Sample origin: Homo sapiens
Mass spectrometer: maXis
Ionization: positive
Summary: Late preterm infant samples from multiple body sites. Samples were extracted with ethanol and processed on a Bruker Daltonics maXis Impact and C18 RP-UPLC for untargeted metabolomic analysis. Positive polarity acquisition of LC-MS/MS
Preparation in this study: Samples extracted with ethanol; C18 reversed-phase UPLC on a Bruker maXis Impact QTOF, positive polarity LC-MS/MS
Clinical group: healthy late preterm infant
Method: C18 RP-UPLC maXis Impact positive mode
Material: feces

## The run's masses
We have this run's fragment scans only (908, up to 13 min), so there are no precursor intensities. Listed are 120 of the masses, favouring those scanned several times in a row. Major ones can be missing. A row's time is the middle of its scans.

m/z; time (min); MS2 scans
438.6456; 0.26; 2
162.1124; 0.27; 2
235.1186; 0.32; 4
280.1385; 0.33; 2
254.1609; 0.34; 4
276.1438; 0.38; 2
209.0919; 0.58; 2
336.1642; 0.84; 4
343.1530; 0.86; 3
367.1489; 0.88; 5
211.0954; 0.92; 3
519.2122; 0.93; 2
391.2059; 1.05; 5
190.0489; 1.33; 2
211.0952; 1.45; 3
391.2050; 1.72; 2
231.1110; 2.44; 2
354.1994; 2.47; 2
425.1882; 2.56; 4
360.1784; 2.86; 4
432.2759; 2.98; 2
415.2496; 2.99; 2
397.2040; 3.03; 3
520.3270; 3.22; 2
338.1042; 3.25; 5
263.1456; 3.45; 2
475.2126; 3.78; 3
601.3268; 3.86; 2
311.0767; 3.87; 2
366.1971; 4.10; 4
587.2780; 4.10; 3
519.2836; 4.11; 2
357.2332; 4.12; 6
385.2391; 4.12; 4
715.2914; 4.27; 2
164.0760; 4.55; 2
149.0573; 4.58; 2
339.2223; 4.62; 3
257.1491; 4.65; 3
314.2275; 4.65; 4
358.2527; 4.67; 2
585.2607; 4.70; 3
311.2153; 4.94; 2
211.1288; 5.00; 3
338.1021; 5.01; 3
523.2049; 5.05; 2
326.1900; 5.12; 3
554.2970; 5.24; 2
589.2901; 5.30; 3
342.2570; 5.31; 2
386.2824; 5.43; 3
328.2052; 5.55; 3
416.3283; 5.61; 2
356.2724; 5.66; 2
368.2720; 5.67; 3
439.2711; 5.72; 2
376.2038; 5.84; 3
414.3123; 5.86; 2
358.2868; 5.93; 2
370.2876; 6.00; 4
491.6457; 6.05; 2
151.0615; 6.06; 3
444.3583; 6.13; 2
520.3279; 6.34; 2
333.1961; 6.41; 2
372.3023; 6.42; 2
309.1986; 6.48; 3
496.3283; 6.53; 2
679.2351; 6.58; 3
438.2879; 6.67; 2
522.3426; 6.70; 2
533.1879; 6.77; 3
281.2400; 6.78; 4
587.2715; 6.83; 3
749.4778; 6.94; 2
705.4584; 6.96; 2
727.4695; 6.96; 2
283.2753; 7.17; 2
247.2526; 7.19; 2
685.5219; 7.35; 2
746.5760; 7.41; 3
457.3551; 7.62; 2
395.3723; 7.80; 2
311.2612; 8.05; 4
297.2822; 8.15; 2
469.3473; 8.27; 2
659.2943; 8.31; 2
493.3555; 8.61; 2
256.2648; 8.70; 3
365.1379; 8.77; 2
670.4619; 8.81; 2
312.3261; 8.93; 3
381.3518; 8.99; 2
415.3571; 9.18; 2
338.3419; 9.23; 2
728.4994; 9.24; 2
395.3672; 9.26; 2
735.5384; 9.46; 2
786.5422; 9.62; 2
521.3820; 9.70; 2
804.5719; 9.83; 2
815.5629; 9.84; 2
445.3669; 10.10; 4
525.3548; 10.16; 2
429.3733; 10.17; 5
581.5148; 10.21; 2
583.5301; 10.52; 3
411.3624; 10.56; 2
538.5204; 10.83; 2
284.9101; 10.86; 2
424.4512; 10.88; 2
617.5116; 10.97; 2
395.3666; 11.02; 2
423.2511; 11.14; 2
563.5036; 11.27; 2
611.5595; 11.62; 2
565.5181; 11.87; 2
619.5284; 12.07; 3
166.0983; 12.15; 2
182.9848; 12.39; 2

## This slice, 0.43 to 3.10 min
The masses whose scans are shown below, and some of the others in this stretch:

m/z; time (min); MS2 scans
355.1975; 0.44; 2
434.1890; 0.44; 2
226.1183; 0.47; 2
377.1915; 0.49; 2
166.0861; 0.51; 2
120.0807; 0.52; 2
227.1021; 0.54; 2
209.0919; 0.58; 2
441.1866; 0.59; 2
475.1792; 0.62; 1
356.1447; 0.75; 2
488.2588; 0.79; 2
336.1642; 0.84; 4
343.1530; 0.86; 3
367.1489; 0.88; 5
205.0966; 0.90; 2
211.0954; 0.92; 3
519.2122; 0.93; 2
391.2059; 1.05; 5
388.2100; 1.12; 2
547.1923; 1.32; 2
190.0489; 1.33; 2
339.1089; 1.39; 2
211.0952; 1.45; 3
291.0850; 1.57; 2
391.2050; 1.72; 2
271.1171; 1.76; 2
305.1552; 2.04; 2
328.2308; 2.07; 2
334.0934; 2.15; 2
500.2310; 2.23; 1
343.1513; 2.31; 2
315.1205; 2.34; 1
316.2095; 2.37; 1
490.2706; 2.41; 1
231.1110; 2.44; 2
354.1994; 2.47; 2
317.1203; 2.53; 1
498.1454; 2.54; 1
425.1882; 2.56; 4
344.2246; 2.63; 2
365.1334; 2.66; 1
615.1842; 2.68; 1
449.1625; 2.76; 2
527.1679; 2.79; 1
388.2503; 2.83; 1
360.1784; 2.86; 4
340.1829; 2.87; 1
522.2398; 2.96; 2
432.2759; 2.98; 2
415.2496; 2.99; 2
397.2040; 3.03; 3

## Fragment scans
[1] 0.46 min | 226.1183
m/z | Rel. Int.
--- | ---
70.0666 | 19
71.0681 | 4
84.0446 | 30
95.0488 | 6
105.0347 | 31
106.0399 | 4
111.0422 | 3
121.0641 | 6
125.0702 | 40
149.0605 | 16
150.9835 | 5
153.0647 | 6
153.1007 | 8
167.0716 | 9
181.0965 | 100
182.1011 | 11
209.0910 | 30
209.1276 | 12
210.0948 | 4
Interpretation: C10H16N3O3+; most likely C10H15N3O3 as [M+H]+. No structure assigned. (p = 0.80).
Ranked candidates:
NC(=O)CCC1NC(=O)C2CCCN2C1=O as [M+H]+ (in silico), p=0.17
NC(=O)C1CCC(=O)N2CCCC2C(=O)N1 as [M+H]+, p=0.06
1,7-diazatricyclo[7.3.0.03,7]dodecane-2,6,8-trione, O=C1C2CCC(=O)N2C(=O)C2CCCN12 as [M+NH4]+, p=0.03
none of these, p=0.74
Assigned peaks:
209.0910: C10H13N2O3+ (NH3 lost)
181.0965: C9H13N2O2+ (CH3NO lost)
167.0716: C9H11O3+ (CH5N3 lost)
153.1007: C8H13N2O+ (C2H3NO2 lost)
153.0647: C7H9N2O2+ (C3H7NO lost)
149.0605: C9H9O2+ (CH7N3O lost)
125.0702: C6H9N2O+
121.0641: C8H9O+
105.0347: C7H5O+
95.0488: C6H7O+
84.0446: C4H6NO+
70.0666: C4H8N+

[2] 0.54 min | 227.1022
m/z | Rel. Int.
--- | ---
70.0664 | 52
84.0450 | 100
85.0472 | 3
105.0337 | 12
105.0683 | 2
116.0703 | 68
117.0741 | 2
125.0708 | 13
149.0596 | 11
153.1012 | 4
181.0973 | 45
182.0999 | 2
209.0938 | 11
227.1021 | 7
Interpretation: [M+H]+, C10H14N2O4, O=C1CCC(C(=O)N2CCCC2C(=O)O)N1, PyroGlu-Pro [level 2].
Assigned peaks:
227.1021: C10H15N2O4+ precursor
209.0938: C10H13N2O3+ (H2O lost)
181.0973: C9H13N2O2+ (CH2O2 lost)
153.1012: C8H13N2O+ (C2H2O3 lost)
125.0708: C6H9N2O+
116.0703: C5H10NO2+
105.0683: C8H9+
84.0450: C4H6NO+ (*C1CCC(=O)N1)
70.0664: C4H8N+ pyrrolinium (proline/pyrrolidine immonium)

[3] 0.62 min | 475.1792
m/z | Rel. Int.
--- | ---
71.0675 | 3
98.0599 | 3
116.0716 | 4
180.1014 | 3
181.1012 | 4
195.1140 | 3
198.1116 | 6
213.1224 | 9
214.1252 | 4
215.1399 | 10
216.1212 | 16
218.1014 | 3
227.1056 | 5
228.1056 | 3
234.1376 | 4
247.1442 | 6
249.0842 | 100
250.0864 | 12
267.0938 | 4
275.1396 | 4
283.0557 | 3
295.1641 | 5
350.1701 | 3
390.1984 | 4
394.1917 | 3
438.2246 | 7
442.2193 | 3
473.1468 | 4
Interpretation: Comes out with scan 2, and together they fit one molecule, C10H14N2O4, as [M+H]+ there and [2M+Na]+ here. The ion is then C20H28N4NaO8+.

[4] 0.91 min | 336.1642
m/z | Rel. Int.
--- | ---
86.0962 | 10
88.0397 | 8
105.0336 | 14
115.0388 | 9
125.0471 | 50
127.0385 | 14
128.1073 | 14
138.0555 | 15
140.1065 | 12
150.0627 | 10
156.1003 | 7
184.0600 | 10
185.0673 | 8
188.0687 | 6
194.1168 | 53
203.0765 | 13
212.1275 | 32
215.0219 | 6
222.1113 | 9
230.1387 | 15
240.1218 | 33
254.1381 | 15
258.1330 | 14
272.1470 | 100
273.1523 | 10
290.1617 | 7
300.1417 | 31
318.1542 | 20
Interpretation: C14H26NO8+; most likely C14H25NO8 as [M+H]+. No structure assigned. (p = 0.96).
Assigned peaks:
318.1542: C14H24NO7+ (H2O lost)
300.1417: C14H22NO6+ (2 H2O lost)
290.1617: C13H24NO6+ (CH2O2 lost)
272.1470: C13H22NO5+ (CH2O2 + H2O lost)
258.1330: C12H20NO5+ (C2H6O3 lost)
254.1381: C13H20NO4+
240.1218: C12H18NO4+
230.1387: C11H20NO4+
222.1113: C12H16NO3+
212.1275: C11H18NO3+
194.1168: C11H16NO2+
188.0687: C11H10NO2+
185.0673: C5H13O7+
184.0600: C8H10NO4+
156.1003: C8H14NO2+
140.1065: C8H14NO+
138.0555: C7H8NO2+
128.1073: C7H14NO+
127.0385: C6H7O3+
115.0388: C5H7O3+
105.0336: C7H5O+
88.0397: C3H6NO2+
86.0962: C5H12N+

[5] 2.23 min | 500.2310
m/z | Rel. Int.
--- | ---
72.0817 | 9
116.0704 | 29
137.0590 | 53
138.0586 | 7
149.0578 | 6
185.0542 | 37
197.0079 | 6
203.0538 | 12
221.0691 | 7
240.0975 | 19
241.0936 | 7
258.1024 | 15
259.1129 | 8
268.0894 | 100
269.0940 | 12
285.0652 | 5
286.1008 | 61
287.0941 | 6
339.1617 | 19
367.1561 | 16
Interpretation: By mass alone: 116.0704 C5H10NO2+, 72.0817 C4H10N+. Formula: undetermined. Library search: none.

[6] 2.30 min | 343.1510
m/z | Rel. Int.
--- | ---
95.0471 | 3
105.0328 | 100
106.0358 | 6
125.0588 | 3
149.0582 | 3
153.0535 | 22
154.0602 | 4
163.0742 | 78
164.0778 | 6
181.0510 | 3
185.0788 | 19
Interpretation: [M+H]+ of C20H22O5; best candidate, uncertain: Di(propylene glycol) dibenzoate, CC(COCC(C)OC(=O)c1ccccc1)OC(=O)c1ccccc1. (p = 0.59). Class: Benzene and substituted derivatives.
Ranked candidates for C20H22O5 [M+H]+:
Di(propylene glycol) dibenzoate, CC(COCC(C)OC(=O)c1ccccc1)OC(=O)c1ccccc1, p=0.59
2-(2-benzoyloxypropoxy)propyl benzoate, CC(COC(=O)c1ccccc1)OCC(C)OC(=O)c1ccccc1, p=0.11
3-(3-benzoyloxypropoxy)propyl benzoate, O=C(OCCCOCCCOC(=O)c1ccccc1)c1ccccc1, p=0.10
2-(1-benzoyloxypropan-2-yloxy)propyl benzoate, CC(COC(=O)c1ccccc1)OC(C)COC(=O)c1ccccc1, p=0.09
none of these, p=0.11
Assigned peaks:
185.0788: C9H13O4+
163.0742: C10H11O2+
153.0535: C8H9O3+
105.0328: C7H5O+

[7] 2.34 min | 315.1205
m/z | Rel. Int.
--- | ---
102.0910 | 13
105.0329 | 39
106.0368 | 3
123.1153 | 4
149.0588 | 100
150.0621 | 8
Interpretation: [M+H]+ of C18H18O5, probably Diethylene glycol dibenzoate, O=C(OCCOCCOC(=O)c1ccccc1)c1ccccc1. A better scan would help confirm this. (p = 0.76).
Ranked candidates for C18H18O5 [M+H]+:
Diethylene glycol dibenzoate, O=C(OCCOCCOC(=O)c1ccccc1)c1ccccc1, p=0.76
none of these, p=0.24
Assigned peaks:
149.0588: C9H9O2+ (*CCOC(=O)c1ccccc1)
105.0329: C7H5O+ benzoyl

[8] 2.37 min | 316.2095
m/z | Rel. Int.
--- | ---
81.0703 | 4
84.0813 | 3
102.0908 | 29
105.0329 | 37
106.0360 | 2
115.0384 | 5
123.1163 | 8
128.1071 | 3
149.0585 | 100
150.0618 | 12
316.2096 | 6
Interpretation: C16H30NO5+; most likely C16H29NO5 as [M+H]+. No structure assigned. A better scan would help confirm this. (p = 0.81).
Ranked candidates for C16H29NO5 [M+H]+:
COC(=O)CCC(=O)OCCN1C(C)(C)CC(O)CC1(C)C, p=0.09
CC1(C)CC(OC(=O)CCCC(=O)O)CC(C)(C)N1CCO (in silico), p=0.03
none of these, p=0.88
Assigned peaks:
316.2096: C16H30NO5+ precursor
149.0585: C9H9O2+
123.1163: C9H15+
115.0384: C5H7O3+
105.0329: C7H5O+
102.0908: C5H12NO+

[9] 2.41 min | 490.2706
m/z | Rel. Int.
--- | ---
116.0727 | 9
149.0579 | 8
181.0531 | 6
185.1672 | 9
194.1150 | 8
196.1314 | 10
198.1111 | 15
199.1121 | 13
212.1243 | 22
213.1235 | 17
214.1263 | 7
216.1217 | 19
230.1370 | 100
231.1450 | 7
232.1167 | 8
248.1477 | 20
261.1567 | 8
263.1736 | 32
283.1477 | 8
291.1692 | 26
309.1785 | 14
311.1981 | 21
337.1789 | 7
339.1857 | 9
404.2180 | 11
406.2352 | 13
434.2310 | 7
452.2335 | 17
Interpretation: C22H40N3O9+; most likely C22H39N3O9 as [M+H]+. No structure assigned. A better scan would help confirm this. (p = 0.87).
Ranked candidates for C22H39N3O9 [M+H]+:
CC(C)CC(NCC(=O)C(O)C(O)C(O)CO)C(=O)NC(C(=O)N1CCCC1C(=O)O)C(C)C (in silico), p=0.08
CCC(C)C(NCC(=O)C(O)C(O)C(O)CO)C(=O)NC(C(=O)N1CCCC1C(=O)O)C(C)C (in silico), p=0.04
none of these, p=0.88
Assigned peaks:
406.2352: C21H32N3O5+
404.2180: C21H30N3O5+
309.1785: C16H25N2O4+
283.1477: C10H23N2O7+
263.1736: C15H23N2O2+
248.1477: C11H22NO5+
232.1167: C10H18NO5+
230.1370: C11H20NO4+
216.1217: C10H18NO4+
213.1235: C10H17N2O3+
212.1243: C6H18N3O5+
199.1121: C14H15O+
198.1111: C10H16NO3+
196.1314: C11H18NO2+

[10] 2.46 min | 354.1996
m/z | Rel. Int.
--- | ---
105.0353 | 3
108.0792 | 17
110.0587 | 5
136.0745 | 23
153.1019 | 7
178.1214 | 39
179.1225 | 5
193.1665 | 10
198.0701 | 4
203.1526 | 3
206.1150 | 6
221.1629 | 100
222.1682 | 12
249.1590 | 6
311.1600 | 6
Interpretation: Best ion formula, uncertain: C17H28N3O5+. (p = 0.73).
Assigned peaks:
311.1600: C15H23N2O5+ (C2H5N lost)
249.1590: C14H21N2O2+
221.1629: C13H21N2O+
178.1214: C11H16NO+
153.1019: C8H13N2O+
136.0745: C8H10NO+
110.0587: C6H8NO+
108.0792: C7H10N+

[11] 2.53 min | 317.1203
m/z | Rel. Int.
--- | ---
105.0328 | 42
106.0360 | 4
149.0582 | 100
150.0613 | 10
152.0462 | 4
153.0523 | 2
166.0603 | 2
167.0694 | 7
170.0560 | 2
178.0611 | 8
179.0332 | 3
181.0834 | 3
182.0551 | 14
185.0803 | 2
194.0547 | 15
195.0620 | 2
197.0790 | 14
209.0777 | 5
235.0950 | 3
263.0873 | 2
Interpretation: Ranked ion formulas (unconfirmed): C12H22NaO8+ 0.14. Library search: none.

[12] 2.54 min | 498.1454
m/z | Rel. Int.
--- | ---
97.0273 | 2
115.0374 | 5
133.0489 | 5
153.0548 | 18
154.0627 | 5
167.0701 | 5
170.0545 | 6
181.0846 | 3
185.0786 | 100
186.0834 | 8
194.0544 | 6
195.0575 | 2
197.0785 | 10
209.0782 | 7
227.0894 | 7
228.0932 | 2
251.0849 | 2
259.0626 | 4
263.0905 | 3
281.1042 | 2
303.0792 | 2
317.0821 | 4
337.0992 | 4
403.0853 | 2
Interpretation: Best ion formula, uncertain: C19H29N3NaO9S+. This ion alone may not settle the call. (p = 0.86).
Assigned peaks:
167.0701: C9H11O3+
153.0548: C8H9O3+
133.0489: C5H9O4+

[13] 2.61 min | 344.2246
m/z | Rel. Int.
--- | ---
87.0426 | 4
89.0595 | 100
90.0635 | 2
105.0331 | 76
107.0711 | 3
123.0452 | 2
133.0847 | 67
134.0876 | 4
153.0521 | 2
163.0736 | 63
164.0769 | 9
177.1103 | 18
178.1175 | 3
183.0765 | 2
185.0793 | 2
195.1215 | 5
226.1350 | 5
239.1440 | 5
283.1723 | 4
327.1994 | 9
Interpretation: [M+NH4]+ of C14H30O8, probably heptaethylene glycol, OCCOCCOCCOCCOCCOCCOCCO. (p = 0.85).
Ranked candidates for C14H30O8 [M+NH4]+:
heptaethylene glycol, OCCOCCOCCOCCOCCOCCOCCO, p=0.85
none of these, p=0.15
Assigned peaks:
327.1994: C14H31O8+ (NH3 lost)
283.1723: C12H27O7+ (*OCCOCCOCCOCCOCCOCCO)
195.1215: C8H19O5+ (*OCCOCCOCCOCCO)
177.1103: C8H17O4+ (*CCOCCOCCOCCO)
163.0736: C10H11O2+
133.0847: C6H13O3+ (*CCOCCOCCO)
105.0331: C7H5O+
89.0595: C4H9O2+ (*CCOCCO)
87.0426: C4H7O2+

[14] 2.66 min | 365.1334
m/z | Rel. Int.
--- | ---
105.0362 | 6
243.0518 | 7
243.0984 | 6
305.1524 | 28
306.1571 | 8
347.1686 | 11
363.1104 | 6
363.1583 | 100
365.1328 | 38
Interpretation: Best ion formula, uncertain: C20H22NaO5+. This ion alone may not settle the call. Some main peaks are unassigned, so the spectrum may be mixed.

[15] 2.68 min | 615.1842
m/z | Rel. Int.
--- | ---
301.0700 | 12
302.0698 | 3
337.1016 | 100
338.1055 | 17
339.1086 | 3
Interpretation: Ranked ion formulas (unconfirmed): C34H31O11+ 0.20. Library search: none.

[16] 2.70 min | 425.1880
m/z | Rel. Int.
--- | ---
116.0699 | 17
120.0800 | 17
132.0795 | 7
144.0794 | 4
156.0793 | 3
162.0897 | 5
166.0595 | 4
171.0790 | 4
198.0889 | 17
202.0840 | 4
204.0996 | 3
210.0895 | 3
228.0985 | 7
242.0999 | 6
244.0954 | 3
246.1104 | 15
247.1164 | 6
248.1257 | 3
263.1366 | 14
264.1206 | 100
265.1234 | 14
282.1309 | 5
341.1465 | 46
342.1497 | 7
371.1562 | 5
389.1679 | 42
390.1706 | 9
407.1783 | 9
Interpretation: Best ion formula, uncertain: C20H29N2O8+. (p = 0.68).
Ranked candidates for C20H28N2O8 [M+H]+:
O=C(CNC(Cc1ccccc1)C(=O)N1CCCC1C(=O)O)C(O)C(O)C(O)CO (in silico), p=0.17
none of these, p=0.83
Assigned peaks:
407.1783: C20H27N2O7+ (H2O lost)
389.1679: C20H25N2O6+ (2 H2O lost)
246.1104: C14H16NO3+
171.0790: C12H11O+
162.0897: C10H12NO+
144.0794: C10H10N+
132.0795: C9H10N+
120.0800: C8H10N+
116.0699: C5H10NO2+

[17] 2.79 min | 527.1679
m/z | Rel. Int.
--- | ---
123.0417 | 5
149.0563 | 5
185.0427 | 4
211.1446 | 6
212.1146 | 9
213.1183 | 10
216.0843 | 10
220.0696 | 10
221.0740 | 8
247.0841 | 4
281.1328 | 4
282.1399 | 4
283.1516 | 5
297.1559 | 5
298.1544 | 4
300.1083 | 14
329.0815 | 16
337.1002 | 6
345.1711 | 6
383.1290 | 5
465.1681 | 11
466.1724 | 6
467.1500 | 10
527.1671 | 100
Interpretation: C22H32NaO13+; most likely C22H32O13 as [M+Na]+. No structure assigned. (p = 0.87). Class: Saccharolipids. A better scan would help confirm this.
Ranked candidates for C22H32O13 [M+Na]+:
COc1cc(CC(O)CO)ccc1OC1OC(COC(=O)CC(C)(O)CC(=O)O)C(O)C(O)C1O (in silico), p=0.13
none of these, p=0.87
Assigned peaks:
527.1671: C22H32NaO13+ precursor
467.1500: C20H28NaO11+ (C2H4O2 lost)
465.1681: C21H30NaO10+ (CH2O3 lost)
337.1002: C9H21O13+
329.0815: C12H18NaO9+
297.1559: C12H25O8+
149.0563: C7H10NaO2+
123.0417: C5H8NaO2+

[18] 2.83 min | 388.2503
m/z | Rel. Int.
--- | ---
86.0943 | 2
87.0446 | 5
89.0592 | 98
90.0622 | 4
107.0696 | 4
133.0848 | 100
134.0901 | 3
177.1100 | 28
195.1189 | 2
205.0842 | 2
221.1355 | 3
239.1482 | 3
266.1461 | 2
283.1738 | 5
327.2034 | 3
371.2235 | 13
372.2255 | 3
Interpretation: [M+NH4]+ of C16H34O9, probably Octaethylene glycol, OCCOCCOCCOCCOCCOCCOCCOCCO. (p = 0.89). Class: Organooxygen compounds.
Ranked candidates for C16H34O9 [M+NH4]+:
Octaethylene glycol, OCCOCCOCCOCCOCCOCCOCCOCCO, p=0.89
none of these, p=0.11
Assigned peaks:
371.2235: C16H35O9+ (NH3 lost)
283.1738: C12H27O7+ (*OCCOCCOCCOCCOCCOCCO)
177.1100: C8H17O4+ (*CCOCCOCCOCCO)
133.0848: C6H13O3+ (*CCOCCOCCO)
107.0696: C4H11O3+ (*OCCOCCO)
89.0592: C4H9O2+ (*CCOCCO)
87.0446: C4H7O2+

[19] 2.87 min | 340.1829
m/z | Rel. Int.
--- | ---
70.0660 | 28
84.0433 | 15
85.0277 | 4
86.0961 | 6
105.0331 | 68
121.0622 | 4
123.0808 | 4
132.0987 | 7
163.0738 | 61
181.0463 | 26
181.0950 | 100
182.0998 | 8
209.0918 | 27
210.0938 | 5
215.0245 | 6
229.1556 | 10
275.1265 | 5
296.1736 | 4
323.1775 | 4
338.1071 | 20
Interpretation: Best ion formula, uncertain: C16H26N3O5+. A better scan would help confirm this. (p = 0.67).
Ranked candidates for C16H25N3O5 [M+H]+:
CCC(C)C(NC(=O)C1CCC(=O)N1)C(=O)N1CCCC1C(=O)O, p=0.21
CC(C)CC(NC(=O)C1CCC(=O)N1)C(=O)N1CCCC1C(=O)O, p=0.06
none of these, p=0.73
Assigned peaks:
229.1556: C11H21N2O3+
209.0918: C10H13N2O3+
123.0808: C8H11O+
121.0622: C3H9N2O3+
105.0331: C7H5O+
86.0961: C5H12N+
85.0277: C4H5O2+
84.0433: C4H6NO+
70.0660: C4H8N+

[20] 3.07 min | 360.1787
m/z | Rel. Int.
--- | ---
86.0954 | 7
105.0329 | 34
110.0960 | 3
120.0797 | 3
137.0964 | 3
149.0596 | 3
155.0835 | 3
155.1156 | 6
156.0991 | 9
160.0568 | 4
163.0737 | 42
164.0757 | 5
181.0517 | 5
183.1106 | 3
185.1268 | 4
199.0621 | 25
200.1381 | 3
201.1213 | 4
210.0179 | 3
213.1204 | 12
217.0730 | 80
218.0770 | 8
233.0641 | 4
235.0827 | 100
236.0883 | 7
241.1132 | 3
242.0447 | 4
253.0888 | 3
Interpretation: Best ion formula, uncertain: C20H26NO5+. (p = 0.77).
Assigned peaks:
163.0737: C10H11O2+
105.0329: C7H5O+

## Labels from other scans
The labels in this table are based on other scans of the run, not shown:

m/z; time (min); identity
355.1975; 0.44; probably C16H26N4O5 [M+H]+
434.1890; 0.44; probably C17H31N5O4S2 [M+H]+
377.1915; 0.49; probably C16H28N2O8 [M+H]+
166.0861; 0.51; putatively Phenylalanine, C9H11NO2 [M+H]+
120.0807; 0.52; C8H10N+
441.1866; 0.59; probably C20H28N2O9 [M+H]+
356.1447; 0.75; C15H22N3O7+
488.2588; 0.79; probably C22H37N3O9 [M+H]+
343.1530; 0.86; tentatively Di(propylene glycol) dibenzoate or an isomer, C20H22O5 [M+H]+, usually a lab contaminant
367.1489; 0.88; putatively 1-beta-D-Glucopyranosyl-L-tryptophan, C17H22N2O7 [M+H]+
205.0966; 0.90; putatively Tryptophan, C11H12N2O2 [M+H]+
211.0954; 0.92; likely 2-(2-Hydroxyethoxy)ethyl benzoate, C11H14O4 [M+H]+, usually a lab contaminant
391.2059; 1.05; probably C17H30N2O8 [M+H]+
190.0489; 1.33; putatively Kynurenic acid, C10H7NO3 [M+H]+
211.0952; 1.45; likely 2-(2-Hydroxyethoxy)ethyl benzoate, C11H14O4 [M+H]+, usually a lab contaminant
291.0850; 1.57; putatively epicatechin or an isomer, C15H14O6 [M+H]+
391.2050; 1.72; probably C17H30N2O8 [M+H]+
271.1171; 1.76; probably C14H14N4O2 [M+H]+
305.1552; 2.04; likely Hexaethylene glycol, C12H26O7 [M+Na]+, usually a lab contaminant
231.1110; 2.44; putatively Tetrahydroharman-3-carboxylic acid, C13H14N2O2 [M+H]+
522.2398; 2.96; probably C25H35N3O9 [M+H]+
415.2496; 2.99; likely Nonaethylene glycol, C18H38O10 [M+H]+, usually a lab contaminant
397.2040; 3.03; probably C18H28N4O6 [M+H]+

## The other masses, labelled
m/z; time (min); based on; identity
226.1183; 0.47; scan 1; probably C10H15N3O3 [M+H]+
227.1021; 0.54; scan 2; putatively PyroGlu-Pro, C10H14N2O4 [M+H]+
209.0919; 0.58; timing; probably [M+H-H2O]+ of the molecule that gives 227.1021 (putatively PyroGlu-Pro)
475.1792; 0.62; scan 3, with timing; probably [2M+Na]+ of the molecule that gives 227.1021 (putatively PyroGlu-Pro)
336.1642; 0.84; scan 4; probably C14H25NO8 [M+H]+
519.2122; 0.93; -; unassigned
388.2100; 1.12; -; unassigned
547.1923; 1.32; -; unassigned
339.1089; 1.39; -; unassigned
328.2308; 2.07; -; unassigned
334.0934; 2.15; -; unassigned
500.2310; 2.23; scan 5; unassigned
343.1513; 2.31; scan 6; tentatively Di(propylene glycol) dibenzoate, C20H22O5 [M+H]+, usually a lab contaminant
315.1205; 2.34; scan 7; likely Diethylene glycol dibenzoate, C18H18O5 [M+H]+, usually a lab contaminant
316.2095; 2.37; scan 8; probably C16H29NO5 [M+H]+
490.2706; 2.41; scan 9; probably C22H39N3O9 [M+H]+
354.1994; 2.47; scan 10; tentatively C17H28N3O5+
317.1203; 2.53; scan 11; unassigned
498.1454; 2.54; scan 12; tentatively C19H29N3NaO9S+
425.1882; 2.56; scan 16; tentatively C20H29N2O8+
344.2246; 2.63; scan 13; likely heptaethylene glycol, C14H30O8 [M+NH4]+, usually a lab contaminant
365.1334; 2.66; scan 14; tentatively C20H22NaO5+ (the spectrum may be mixed)
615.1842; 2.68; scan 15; unassigned
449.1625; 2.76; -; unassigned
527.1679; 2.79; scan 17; probably C22H32O13 [M+Na]+
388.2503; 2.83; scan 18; likely Octaethylene glycol, C16H34O9 [M+NH4]+, usually a lab contaminant
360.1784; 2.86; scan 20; tentatively C20H26NO5+
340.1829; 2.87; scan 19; tentatively C16H26N3O5+
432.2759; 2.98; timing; probably [M+NH4]+ of the molecule that gives 415.2496 (likely Nonaethylene glycol), usually a lab contaminant

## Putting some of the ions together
- At 0.54 min, 3 masses probably come from one molecule, putatively PyroGlu-Pro (C10H14N2O4): 227.1021 [M+H]+, 209.0919 [M+H-H2O]+ and 475.1792 [2M+Na]+.
- At 2.99 min, 2 masses probably come from one molecule, likely Nonaethylene glycol (C18H38O10), usually a lab contaminant: 415.2496 [M+H]+ and 432.2759 [M+NH4]+.